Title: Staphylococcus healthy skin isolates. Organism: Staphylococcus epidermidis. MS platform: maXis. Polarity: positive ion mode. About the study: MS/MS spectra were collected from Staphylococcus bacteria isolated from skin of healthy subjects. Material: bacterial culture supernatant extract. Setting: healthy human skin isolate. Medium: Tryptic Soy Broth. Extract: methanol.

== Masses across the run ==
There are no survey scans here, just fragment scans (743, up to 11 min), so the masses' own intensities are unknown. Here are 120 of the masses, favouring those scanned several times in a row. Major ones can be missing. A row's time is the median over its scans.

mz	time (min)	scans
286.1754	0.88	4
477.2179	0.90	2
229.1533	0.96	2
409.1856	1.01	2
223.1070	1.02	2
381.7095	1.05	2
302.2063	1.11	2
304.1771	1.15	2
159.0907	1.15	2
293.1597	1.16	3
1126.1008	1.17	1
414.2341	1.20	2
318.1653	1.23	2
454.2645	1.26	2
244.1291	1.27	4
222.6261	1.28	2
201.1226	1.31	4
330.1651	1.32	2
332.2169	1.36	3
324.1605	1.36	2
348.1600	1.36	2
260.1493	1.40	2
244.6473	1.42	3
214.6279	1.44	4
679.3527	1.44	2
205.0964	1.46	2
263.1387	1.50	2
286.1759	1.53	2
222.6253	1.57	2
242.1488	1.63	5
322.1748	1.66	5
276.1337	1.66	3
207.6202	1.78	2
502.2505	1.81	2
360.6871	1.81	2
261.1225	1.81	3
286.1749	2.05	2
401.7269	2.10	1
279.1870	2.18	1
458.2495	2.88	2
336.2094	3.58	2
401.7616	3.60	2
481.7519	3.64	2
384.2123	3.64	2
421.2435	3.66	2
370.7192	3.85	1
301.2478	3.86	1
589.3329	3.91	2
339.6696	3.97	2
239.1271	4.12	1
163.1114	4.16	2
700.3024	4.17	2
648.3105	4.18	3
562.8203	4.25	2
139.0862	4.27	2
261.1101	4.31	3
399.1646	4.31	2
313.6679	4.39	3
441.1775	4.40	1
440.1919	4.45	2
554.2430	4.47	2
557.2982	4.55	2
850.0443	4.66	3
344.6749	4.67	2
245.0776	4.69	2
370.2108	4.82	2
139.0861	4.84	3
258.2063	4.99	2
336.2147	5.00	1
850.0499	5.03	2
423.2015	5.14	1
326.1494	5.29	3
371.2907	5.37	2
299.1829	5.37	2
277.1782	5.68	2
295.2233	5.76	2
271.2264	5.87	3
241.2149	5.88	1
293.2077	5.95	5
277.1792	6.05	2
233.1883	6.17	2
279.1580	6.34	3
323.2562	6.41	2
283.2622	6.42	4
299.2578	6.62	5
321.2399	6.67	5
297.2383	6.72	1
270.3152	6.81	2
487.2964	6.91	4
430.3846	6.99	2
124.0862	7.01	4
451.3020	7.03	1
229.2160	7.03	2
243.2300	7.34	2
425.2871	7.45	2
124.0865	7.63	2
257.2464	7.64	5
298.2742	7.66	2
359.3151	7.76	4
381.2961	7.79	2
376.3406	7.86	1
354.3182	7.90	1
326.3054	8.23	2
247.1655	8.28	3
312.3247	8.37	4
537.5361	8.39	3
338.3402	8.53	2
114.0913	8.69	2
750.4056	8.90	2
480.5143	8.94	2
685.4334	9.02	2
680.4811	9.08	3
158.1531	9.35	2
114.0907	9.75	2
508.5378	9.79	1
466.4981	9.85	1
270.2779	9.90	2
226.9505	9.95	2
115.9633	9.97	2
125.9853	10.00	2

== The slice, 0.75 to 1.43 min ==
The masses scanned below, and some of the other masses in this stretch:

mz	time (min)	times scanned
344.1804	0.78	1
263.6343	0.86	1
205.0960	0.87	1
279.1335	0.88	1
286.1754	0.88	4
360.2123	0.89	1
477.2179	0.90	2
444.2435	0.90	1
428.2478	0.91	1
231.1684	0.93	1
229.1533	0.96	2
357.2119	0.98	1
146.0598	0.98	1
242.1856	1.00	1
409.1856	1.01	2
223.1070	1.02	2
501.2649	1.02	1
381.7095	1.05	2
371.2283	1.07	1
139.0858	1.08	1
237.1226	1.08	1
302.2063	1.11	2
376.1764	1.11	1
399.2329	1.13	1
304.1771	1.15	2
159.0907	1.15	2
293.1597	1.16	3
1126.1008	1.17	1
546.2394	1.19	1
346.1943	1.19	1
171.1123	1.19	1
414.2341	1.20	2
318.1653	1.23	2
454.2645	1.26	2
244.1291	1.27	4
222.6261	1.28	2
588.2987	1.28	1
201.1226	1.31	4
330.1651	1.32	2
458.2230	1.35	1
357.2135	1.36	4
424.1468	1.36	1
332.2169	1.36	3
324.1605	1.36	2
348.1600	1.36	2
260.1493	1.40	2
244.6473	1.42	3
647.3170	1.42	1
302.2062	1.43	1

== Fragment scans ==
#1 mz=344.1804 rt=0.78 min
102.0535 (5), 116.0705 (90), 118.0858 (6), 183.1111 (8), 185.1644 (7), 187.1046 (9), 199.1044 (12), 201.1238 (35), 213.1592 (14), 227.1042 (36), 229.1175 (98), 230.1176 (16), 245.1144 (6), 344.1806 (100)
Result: [M+H]+ of C15H25N3O6; a weak lead is Val-Glu-Pro, CC(C)C(N)C(=O)NC(CCC(=O)O)C(=O)N1CCCC1C(=O)O or something close to it. (p = 0.62). Class: Carboxylic acids and derivatives.
Fragment ions: 344.1806 = precursor; 245.1144 = C10H17N2O5+ (C5H9NO lost); 230.1176 = C14H16NO2+; 229.1175 = C10H17N2O4+ (C5H9NO2 lost); 227.1042 = C10H15N2O4+ (C5H11NO2 lost); 213.1592 = C11H21N2O2+ (C4H5NO4 lost); 201.1238 = C9H17N2O3+ (C6H9NO3 lost); 185.1644 = C10H21N2O+ (C5H5NO5 lost); 183.1111 = C9H15N2O2+ (C6H11NO4 lost); 118.0858 = C5H12NO2+; 116.0705 = C5H10NO2+; 102.0535 = C4H8NO2+

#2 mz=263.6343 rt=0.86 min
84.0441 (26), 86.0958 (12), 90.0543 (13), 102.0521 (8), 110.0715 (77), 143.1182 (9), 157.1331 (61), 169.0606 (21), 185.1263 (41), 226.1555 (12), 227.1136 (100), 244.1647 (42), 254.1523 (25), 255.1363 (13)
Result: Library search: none. No formula scored well.

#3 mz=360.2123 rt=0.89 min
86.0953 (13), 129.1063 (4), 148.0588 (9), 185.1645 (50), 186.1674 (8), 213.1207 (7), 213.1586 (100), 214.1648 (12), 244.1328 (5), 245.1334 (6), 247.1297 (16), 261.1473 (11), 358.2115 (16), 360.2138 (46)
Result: C16H30N3O6+; most likely C16H29N3O6 as [M+H]+. No structure assigned. (p = 0.97).
Fragment ions: 360.2138 = precursor; 244.1328 = C15H18NO2+; 213.1586 = C11H21N2O2+ (C5H9NO4 lost); 213.1207 = C10H17N2O3+ (C6H13NO3 lost); 185.1645 = C10H21N2O+ (C6H9NO5 lost); 148.0588 = C5H10NO4+; 86.0953 = C5H12N+
Structure candidates for C16H29N3O6 [M+H]+, most likely first: 0.07 Leu-Val-Glu, CC(C)CC(N)C(=O)NC(C(=O)NC(CCC(=O)O)C(=O)O)C(C)C; 0.05 Val-Leu-Glu, CC(C)CC(NC(=O)C(N)C(C)C)C(=O)NC(CCC(=O)O)C(=O)O; 0.88 none of these

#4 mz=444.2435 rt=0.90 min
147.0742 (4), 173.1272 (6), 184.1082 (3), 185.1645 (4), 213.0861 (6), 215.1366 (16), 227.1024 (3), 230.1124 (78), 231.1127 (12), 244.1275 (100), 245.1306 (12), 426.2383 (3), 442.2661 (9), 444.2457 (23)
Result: C19H34N5O7+; most likely C19H33N5O7 as [M+H]+. No structure assigned. (p = 0.94).
Fragment ions: 444.2457 = precursor; 231.1127 = C13H15N2O2+; 230.1124 = C9H16N3O4+; 213.0861 = C9H13N2O4+; 185.1645 = C10H21N2O+; 173.1272 = C8H17N2O2+
Structure candidates for C19H33N5O7 [M+H]+, most likely first: 0.09 CCC(C)C(NC(=O)C(N)CO)C(=O)N1CCCC1C(=O)NC(CCC(N)=O)C(=O)O (in silico); 0.06 CC(C)CC(NC(=O)C(N)CO)C(=O)N1CCCC1C(=O)NC(CCC(N)=O)C(=O)O (in silico); 0.85 none of these

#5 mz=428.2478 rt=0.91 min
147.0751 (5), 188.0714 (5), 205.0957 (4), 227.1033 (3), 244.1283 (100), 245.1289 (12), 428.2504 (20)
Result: C19H34N5O6+; most likely C19H33N5O6 as [M+H]+. No structure assigned. (p = 0.94).
Fragment ions: 428.2504 = precursor; 244.1283 = C10H18N3O4+ (C9H16N2O2 lost); 188.0714 = C11H10NO2+; 147.0751 = C5H11N2O3+
Structure candidates for C19H33N5O6 [M+H]+, most likely first: 0.13 CC(C)CC(NC(=O)C(C)N)C(=O)N1CCCC1C(=O)NC(CCC(N)=O)C(=O)O (in silico); 0.08 CCC(C)C(NC(=O)C(C)N)C(=O)N1CCCC1C(=O)NC(CCC(N)=O)C(=O)O (in silico); 0.79 none of these

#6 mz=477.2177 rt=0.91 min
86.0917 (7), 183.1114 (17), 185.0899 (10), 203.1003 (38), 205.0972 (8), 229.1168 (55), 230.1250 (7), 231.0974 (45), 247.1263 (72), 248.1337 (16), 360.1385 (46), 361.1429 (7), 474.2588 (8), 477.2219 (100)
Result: C19H33N4O10+; most likely C19H32N4O10 as [M+H]+. No structure assigned. (p = 0.91).
Fragment ions: 477.2219 = precursor; 360.1385 = C14H22N3O8+ (C5H11NO2 lost); 247.1263 = C10H19N2O5+; 231.0974 = C9H15N2O5+; 229.1168 = C10H17N2O4+; 205.0972 = C11H13N2O2+; 203.1003 = C8H15N2O4+; 183.1114 = C9H15N2O2+
Structure candidates for C19H32N4O10 [M+H]+, most likely first: 0.13 CC(C)C(NC(=O)C(CCC(=O)O)NC(=O)C(CCC(=O)O)NC(=O)C(N)C(C)O)C(=O)O (in silico); 0.87 none of these

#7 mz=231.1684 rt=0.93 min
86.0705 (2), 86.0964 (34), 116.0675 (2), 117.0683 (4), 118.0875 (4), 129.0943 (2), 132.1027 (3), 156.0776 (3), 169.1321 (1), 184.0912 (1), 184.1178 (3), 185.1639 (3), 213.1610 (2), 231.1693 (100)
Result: C11H23N2O3+; most likely C11H22N2O3 as [M+H]+. No structure assigned. (p = 0.84). Class: Carboxylic acids and derivatives.
Fragment ions: 231.1693 = precursor; 213.1610 = C11H21N2O2+ (H2O lost); 185.1639 = C10H21N2O+ (CH2O2 lost); 169.1321 = C9H17N2O+ (C2H6O2 lost); 132.1027 = C6H14NO2+ (C5H9NO lost); 118.0875 = C5H12NO2+ (C6H11NO lost); 117.0683 = C9H9+; 86.0964 = C5H12N+ (C6H11NO3 lost)

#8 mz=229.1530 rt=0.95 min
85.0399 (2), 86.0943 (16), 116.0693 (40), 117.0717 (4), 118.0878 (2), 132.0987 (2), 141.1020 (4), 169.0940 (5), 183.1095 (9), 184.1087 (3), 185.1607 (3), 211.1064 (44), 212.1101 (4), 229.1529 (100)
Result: Ion formula C11H21N2O3+; adduct and structure open. This scan alone may not settle the call.

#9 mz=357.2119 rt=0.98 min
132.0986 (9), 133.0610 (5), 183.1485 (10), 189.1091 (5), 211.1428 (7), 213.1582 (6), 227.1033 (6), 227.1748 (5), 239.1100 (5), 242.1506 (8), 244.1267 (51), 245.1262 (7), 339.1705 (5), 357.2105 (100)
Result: Tentative composition C16H29N4O5+. (p = 0.58).
Fragment ions: 357.2105 = precursor; 244.1267 = C10H18N3O4+ (C6H11NO lost); 242.1506 = C11H20N3O3+ (C5H9NO2 lost); 227.1748 = C12H23N2O2+ (C4H6N2O3 lost); 227.1033 = C10H15N2O4+ (C6H14N2O lost); 213.1582 = C11H21N2O2+ (C5H8N2O3 lost); 211.1428 = C11H19N2O2+ (C5H10N2O3 lost); 183.1485 = C10H19N2O+ (C6H10N2O4 lost); 133.0610 = C4H9N2O3+
Structure candidates for C16H28N4O5 [M+H]+, most likely first: 0.21 Ile-Pro-Gln, CCC(C)C(N)C(=O)N1CCCC1C(=O)NC(CCC(N)=O)C(=O)O; 0.05 Leu-Pro-Gln, CC(C)CC(N)C(=O)N1CCCC1C(=O)NC(CCC(N)=O)C(=O)O; 0.74 none of these

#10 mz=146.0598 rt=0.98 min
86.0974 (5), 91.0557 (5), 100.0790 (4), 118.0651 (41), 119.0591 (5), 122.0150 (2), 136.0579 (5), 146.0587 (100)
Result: Ion formula C9H8NO+; adduct and structure open. (p = 0.98). Class: Indoles and derivatives. This scan alone may not settle the call.
Fragment ions: 146.0587 = precursor; 118.0651 = C8H8N+ (CO lost); 91.0557 = C7H7+ (C2HNO lost)

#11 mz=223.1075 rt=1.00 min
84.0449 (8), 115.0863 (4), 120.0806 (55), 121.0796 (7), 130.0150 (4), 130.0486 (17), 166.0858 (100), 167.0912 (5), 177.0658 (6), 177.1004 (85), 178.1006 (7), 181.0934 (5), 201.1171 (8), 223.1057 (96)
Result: Level 3: C11H14N2O3 | [M+H]+ | Glycyl-L-phenylalanine or isomer | NCC(=O)NC(Cc1ccccc1)C(=O)O.
Fragment ions: 223.1057 = precursor; 177.1004 = C10H13N2O+ (CH2O2 lost); 166.0858 = C9H12NO2+ (C2H3NO lost); 120.0806 = C8H10N+ (C3H5NO3 lost)

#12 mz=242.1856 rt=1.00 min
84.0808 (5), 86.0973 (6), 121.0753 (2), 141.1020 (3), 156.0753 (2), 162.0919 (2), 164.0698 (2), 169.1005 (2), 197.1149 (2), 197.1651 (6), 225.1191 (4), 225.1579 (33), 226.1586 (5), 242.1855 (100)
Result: Ion formula C12H24N3O2+; adduct and structure open. (p = 0.96).
Fragment ions: 242.1855 = precursor; 225.1579 = C12H21N2O2+ (NH3 lost); 197.1651 = C11H21N2O+ (CH3NO lost); 156.0753 = C6H10N3O2+ (C6H14 lost); 141.1020 = C7H13N2O+ (C5H11NO lost); 121.0753 = C7H9N2+; 86.0973 = C5H12N+ (C7H12N2O2 lost); 84.0808 = C5H10N+ (C7H14N2O2 lost)
Structure candidates for C12H23N3O2 [M+H]+, most likely first: 0.40 3-(4-aminobutyl)-6-(2-methylpropyl)piperazine-2,5-dione, CC(C)CC1NC(=O)C(CCCCN)NC1=O; 0.10 3-(4-aminobutyl)-6-[(2S)-butan-2-yl]piperazine-2,5-dione, CCC(C)C1NC(=O)C(CCCCN)NC1=O (in silico); 0.50 none of these

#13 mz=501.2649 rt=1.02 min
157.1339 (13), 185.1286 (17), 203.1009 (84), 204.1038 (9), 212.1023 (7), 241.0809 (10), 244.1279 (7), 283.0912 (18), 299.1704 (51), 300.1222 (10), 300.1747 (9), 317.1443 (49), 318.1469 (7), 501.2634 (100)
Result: C21H37N6O8+; most likely C21H36N6O8 as [M+H]+. No structure assigned. (p = 0.98). Class: Polypeptides.
Fragment ions: 501.2634 = precursor; 244.1279 = C10H18N3O4+; 212.1023 = C9H14N3O3+; 185.1286 = C9H17N2O2+; 157.1339 = C8H17N2O+

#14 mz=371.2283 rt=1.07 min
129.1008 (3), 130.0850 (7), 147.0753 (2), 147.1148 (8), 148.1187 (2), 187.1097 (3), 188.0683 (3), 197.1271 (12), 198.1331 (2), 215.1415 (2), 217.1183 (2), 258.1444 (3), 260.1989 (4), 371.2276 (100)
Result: Tentative composition C17H31N4O5+. This scan alone may not settle the call. (p = 0.65).
Fragment ions: 371.2276 = precursor; 258.1444 = C11H20N3O4+ (C6H11NO lost); 217.1183 = C9H17N2O4+ (C8H14N2O lost); 215.1415 = C15H19O+; 197.1271 = C10H17N2O2+ (C7H14N2O3 lost); 147.1148 = C11H15+; 147.0753 = C5H11N2O3+; 130.0850 = C6H12NO2+; 129.1008 = C6H13N2O+

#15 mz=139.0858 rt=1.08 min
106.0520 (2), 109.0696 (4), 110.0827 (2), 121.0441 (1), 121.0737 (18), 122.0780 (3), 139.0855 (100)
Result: Ion formula C7H11N2O+; adduct and structure open. This scan alone may not settle the call.

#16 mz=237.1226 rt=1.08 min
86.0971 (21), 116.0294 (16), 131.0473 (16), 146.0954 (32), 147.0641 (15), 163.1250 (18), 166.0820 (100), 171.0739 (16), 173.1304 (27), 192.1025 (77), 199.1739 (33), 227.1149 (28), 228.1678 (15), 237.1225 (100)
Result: Tentative composition C12H17N2O3+. This scan alone may not settle the call. Much of the strong signal is not assigned to this ion.

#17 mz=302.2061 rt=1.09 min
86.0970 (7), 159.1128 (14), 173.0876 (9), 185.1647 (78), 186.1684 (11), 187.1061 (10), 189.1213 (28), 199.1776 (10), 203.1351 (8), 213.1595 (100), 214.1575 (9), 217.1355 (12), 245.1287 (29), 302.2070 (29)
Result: Tentative composition C14H28N3O4+. (p = 0.68).
Fragment ions: 302.2070 = precursor; 217.1355 = C13H17N2O+; 213.1595 = C11H21N2O2+ (C3H7NO2 lost); 189.1213 = C8H17N2O3+ (C6H11NO lost); 187.1061 = C8H15N2O3+ (C6H13NO lost); 185.1647 = C10H21N2O+ (C4H7NO3 lost); 159.1128 = C7H15N2O2+ (C7H13NO2 lost); 86.0970 = C5H12N+

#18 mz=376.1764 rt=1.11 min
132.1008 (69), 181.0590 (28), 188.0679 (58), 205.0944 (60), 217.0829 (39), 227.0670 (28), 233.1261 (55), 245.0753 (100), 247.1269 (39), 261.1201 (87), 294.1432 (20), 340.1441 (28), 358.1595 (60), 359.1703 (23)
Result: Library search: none. No formula scored well.

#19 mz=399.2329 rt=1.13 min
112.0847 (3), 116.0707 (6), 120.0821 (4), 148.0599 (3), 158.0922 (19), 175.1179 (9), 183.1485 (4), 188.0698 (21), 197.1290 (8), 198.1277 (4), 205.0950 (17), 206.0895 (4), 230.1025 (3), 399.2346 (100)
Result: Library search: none. No formula scored well. Low-mass fragments fit 116.0707 C5H10NO2+.

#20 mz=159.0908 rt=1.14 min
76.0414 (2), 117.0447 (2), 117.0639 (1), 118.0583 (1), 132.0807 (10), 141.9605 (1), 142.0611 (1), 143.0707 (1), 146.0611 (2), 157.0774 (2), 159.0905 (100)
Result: C10H11N2+; most likely C10H10N2 as [M+H]+. No structure assigned. (p = 0.88).
Fragment ions: 159.0905 = precursor; 132.0807 = C9H10N+ (HCN lost); 117.0447 = C7H5N2+ (C3H6 lost)

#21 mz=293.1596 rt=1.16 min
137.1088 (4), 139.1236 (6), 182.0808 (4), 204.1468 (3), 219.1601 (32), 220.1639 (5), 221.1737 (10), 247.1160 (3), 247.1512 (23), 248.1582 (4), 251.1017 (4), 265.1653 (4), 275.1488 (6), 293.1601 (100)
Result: Tentative composition C14H21N4O3+. This scan alone may not settle the call. (p = 0.76).
Fragment ions: 293.1601 = precursor; 275.1488 = C14H19N4O2+ (H2O lost); 265.1653 = C13H21N4O2+ (CO lost); 247.1160 = C12H15N4O2+ (C2H6O lost); 221.1737 = C12H21N4+ (C2O3 lost); 219.1601 = C12H19N4+ (C2H2O3 lost); 182.0808 = C9H12NO3+ (C5H9N3 lost); 139.1236 = C8H15N2+ (C6H6N2O3 lost); 137.1088 = C8H13N2+ (C6H8N2O3 lost)

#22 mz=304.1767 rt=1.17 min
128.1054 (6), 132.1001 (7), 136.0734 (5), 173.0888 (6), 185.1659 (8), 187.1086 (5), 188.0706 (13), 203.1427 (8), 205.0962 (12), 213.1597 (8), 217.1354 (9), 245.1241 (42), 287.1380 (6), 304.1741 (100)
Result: [M+H]+ of C15H21N5O2; a weak lead is N=C(N)NCCCC1NC(=O)C(Cc2ccccc2)NC1=O or something close to it. This scan alone may not settle the call. (p = 0.55).
Fragment ions: 304.1741 = precursor; 217.1354 = C13H17N2O+ (C2H5N3O lost); 205.0962 = C11H13N2O2+ (C4H9N3 lost); 188.0706 = C11H10NO2+ (C4H12N4 lost)

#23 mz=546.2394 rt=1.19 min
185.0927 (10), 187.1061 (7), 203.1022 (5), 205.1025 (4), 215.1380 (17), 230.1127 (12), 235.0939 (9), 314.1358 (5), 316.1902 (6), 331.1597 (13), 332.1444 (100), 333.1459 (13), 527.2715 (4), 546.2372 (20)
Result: C22H36N5O11+; most likely C22H35N5O11 as [M+H]+. No structure assigned. (p = 0.96).
Fragment ions: 546.2372 = precursor; 316.1902 = C19H26NO3+; 314.1358 = C13H20N3O6+; 230.1127 = C9H16N3O4+; 215.1380 = C10H19N2O3+; 205.1025 = C16H13+; 203.1022 = C8H15N2O4+; 185.0927 = C8H13N2O3+
Structure candidates for C22H35N5O11 [M+H]+, most likely first: 0.11 CC(C)C(NC(=O)C(N)CC(=O)O)C(=O)N1CCCC1C(=O)NC(CO)C(=O)NC(CCC(=O)O)C(=O)O (in silico); 0.04 CC(C)C(N)C(=O)NC(CC(=O)O)C(=O)N1CCCC1C(=O)NC(CO)C(=O)NC(CCC(=O)O)C(=O)O (in silico); 0.85 none of these

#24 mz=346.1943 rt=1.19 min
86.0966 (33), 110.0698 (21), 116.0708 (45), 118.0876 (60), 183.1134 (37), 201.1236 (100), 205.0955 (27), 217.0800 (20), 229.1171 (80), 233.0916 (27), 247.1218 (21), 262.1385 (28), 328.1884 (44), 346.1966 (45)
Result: C15H28N3O6+; most likely C15H27N3O6 as [M+H]+. No structure assigned. This scan alone may not settle the call. (p = 0.74).
Fragment ions: 346.1966 = precursor; 328.1884 = C15H26N3O5+ (H2O lost); 262.1385 = C10H20N3O5+ (C5H8O lost); 233.0916 = C12H13N2O3+; 229.1171 = C10H17N2O4+ (C5H11NO2 lost); 217.0800 = C8H13N2O5+ (C7H15NO lost); 201.1236 = C9H17N2O3+ (C6H11NO3 lost); 183.1134 = C9H15N2O2+ (C6H13NO4 lost); 118.0876 = C5H12NO2+; 116.0708 = C5H10NO2+; 110.0698 = C5H8N3+; 86.0966 = C5H12N+
Structure candidates for C15H27N3O6 [M+H]+, most likely first: 0.26 Glu-Val-Val, CC(C)C(NC(=O)C(NC(=O)C(N)CCC(=O)O)C(C)C)C(=O)O; 0.74 none of these

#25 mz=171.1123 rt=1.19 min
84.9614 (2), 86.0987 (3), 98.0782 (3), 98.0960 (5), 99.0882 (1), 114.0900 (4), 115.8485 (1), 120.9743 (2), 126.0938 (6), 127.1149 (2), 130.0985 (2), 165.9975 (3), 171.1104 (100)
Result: C8H15N2O2+; most likely C8H14N2O2 as [M+H]+. No structure assigned.

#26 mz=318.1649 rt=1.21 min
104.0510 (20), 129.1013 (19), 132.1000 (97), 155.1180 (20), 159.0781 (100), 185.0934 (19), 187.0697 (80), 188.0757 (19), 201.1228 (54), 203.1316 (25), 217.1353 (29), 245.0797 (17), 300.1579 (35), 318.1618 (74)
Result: Tentative composition C13H24N3O6+. This scan alone may not settle the call. (p = 0.80).
Fragment ions: 318.1618 = precursor; 300.1579 = C13H22N3O5+ (H2O lost); 201.1228 = C9H17N2O3+ (C4H7NO3 lost); 187.0697 = C7H11N2O4+ (C6H13NO2 lost); 185.0934 = C8H13N2O3+ (C5H11NO3 lost); 155.1180 = C8H15N2O+ (C5H9NO5 lost); 132.1000 = C6H14NO2+ (C7H10N2O4 lost); 129.1013 = C6H13N2O+ (C7H11NO5 lost); 104.0510 = C7H6N+
Structure candidates for C13H23N3O6 [M+H]+, most likely first: 0.12 Glu-Gly-Ile, CCC(C)C(NC(=O)CNC(=O)C(N)CCC(=O)O)C(=O)O; 0.04 Glu-Gly-Leu, CC(C)CC(NC(=O)CNC(=O)C(N)CCC(=O)O)C(=O)O; 0.84 none of these

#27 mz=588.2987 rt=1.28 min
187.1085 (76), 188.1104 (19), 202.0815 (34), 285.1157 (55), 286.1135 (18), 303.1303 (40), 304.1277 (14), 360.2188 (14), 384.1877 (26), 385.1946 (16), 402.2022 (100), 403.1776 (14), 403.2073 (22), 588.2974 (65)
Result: Tentative composition C24H42N7O10+. (p = 0.78).
Fragment ions: 588.2974 = precursor; 187.1085 = C8H15N2O3+

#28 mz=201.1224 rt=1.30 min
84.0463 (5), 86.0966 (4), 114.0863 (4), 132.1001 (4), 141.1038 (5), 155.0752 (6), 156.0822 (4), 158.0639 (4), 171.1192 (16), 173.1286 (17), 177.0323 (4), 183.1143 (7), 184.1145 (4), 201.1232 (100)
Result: Ion formula C9H17N2O3+; adduct and structure open. This scan alone may not settle the call.

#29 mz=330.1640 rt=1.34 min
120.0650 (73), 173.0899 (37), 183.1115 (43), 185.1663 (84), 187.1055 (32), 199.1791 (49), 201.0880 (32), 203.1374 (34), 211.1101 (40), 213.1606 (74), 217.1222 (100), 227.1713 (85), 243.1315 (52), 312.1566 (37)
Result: Tentative composition C14H24N3O6+. This scan alone may not settle the call. (p = 0.72).
Fragment ions: 312.1566 = C14H22N3O5+ (H2O lost); 243.1315 = C11H19N2O4+ (C3H5NO2 lost); 213.1606 = C11H21N2O2+ (C3H3NO4 lost); 203.1374 = C9H19N2O3+ (C5H5NO3 lost); 201.0880 = C8H13N2O4+ (C6H11NO2 lost); 199.1791 = C11H23N2O+ (C3HNO5 lost); 187.1055 = C8H15N2O3+ (C6H9NO3 lost); 185.1663 = C10H21N2O+ (C4H3NO5 lost); 183.1115 = C9H15N2O2+ (C5H9NO4 lost); 173.0899 = C7H13N2O3+ (C7H11NO3 lost); 120.0650 = C4H10NO3+

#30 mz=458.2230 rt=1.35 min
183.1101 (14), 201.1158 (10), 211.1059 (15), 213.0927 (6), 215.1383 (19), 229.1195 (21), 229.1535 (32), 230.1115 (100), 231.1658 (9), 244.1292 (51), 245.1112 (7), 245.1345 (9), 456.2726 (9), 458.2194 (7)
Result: C19H32N5O8+; most likely C19H31N5O8 as [M+H]+. No structure assigned. (p = 0.76).
Fragment ions: 458.2194 = precursor; 244.1292 = C10H18N3O4+; 229.1535 = C11H21N2O3+; 215.1383 = C10H19N2O3+; 213.0927 = C14H13O2+; 183.1101 = C4H15N4O4+
Structure candidates for C19H31N5O8 [M+H]+, most likely first: 0.16 CC(C)C(NC(=O)C(N)CCC(=O)O)C(=O)N1CCCC1C(=O)NC(CC(N)=O)C(=O)O (in silico); 0.84 none of these

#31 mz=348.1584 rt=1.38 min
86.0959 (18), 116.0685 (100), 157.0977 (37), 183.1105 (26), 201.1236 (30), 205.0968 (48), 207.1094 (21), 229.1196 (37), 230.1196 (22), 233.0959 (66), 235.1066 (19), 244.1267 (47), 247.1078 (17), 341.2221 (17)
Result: C14H26N3O5S+; most likely C14H25N3O5S as [M+H]+. No structure assigned. (p = 0.93). Class: Carboxylic acids and derivatives.
Fragment ions: 244.1267 = C10H18N3O4+ (C4H8OS lost); 235.1066 = C12H15N2O3+; 233.0959 = C9H17N2O3S+ (C5H9NO2 lost); 230.1196 = C11H20NO2S+ (C3H6N2O3 lost); 229.1196 = C10H17N2O4+ (C4H9NOS lost); 205.0968 = C11H13N2O2+; 201.1236 = C9H17N2O3+ (C5H9NO2S lost); 183.1105 = C9H15N2O2+ (C5H11NO3S lost); 157.0977 = C7H13N2O2+ (C7H13NO3S lost); 86.0959 = C5H12N+
Structure candidates for C14H25N3O5S [M+H]+, most likely first: 0.43 Thr-Met-Pro, CSCCC(NC(=O)C(N)C(C)O)C(=O)N1CCCC1C(=O)O; 0.57 none of these

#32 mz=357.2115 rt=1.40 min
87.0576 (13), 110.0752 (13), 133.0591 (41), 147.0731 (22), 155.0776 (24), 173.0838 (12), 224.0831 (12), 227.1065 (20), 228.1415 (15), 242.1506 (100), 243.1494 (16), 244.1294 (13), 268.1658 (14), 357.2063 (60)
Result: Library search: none. No formula scored well.

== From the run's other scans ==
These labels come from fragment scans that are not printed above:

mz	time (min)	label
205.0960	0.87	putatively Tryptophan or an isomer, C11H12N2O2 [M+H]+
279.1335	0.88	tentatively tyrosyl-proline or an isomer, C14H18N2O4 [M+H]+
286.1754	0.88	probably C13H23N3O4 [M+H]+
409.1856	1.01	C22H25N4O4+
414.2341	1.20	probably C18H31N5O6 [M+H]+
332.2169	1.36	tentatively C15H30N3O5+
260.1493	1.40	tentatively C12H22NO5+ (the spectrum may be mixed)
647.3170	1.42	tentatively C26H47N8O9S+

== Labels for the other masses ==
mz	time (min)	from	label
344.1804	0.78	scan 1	tentatively Val-Glu-Pro or an isomer, C15H25N3O6 [M+H]+
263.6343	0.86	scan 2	unknown
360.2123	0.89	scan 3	probably C16H29N3O6 [M+H]+
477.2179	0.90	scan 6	probably C19H32N4O10 [M+H]+
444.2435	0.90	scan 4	probably C19H33N5O7 [M+H]+
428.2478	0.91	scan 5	probably C19H33N5O6 [M+H]+
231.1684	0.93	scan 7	probably C11H22N2O3 [M+H]+
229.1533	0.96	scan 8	probably C11H21N2O3+
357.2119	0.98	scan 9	tentatively C16H29N4O5+
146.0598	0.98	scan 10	probably C9H8NO+
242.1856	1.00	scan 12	C12H24N3O2+
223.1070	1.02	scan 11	tentatively Glycyl-L-phenylalanine or an isomer, C11H14N2O3 [M+H]+
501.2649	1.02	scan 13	probably C21H36N6O8 [M+H]+
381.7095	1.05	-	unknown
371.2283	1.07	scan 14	tentatively C17H31N4O5+
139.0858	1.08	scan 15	probably C7H11N2O+
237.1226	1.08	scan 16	tentatively C12H17N2O3+ (the spectrum may be mixed)
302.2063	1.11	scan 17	tentatively C14H28N3O4+
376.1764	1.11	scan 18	unknown
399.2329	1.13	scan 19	unknown
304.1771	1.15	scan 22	tentatively N=C(N)NCCCC1NC(=O)C(Cc2ccccc2)NC1=O or an isomer, C15H21N5O2 [M+H]+
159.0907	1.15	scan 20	probably C10H10N2 [M+H]+
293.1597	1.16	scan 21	tentatively C14H21N4O3+
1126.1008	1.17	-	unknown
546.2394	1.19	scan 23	probably C22H35N5O11 [M+H]+
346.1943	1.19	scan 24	probably C15H27N3O6 [M+H]+
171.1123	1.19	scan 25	probably C8H14N2O2 [M+H]+
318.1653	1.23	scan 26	tentatively C13H24N3O6+
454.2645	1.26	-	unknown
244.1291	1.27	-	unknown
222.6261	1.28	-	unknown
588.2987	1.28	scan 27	tentatively C24H42N7O10+
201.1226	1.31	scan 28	probably C9H17N2O3+
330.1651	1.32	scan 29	tentatively C14H24N3O6+
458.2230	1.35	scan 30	probably C19H31N5O8 [M+H]+
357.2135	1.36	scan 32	unknown
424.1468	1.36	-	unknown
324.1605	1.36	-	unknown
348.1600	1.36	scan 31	probably C14H25N3O5S [M+H]+
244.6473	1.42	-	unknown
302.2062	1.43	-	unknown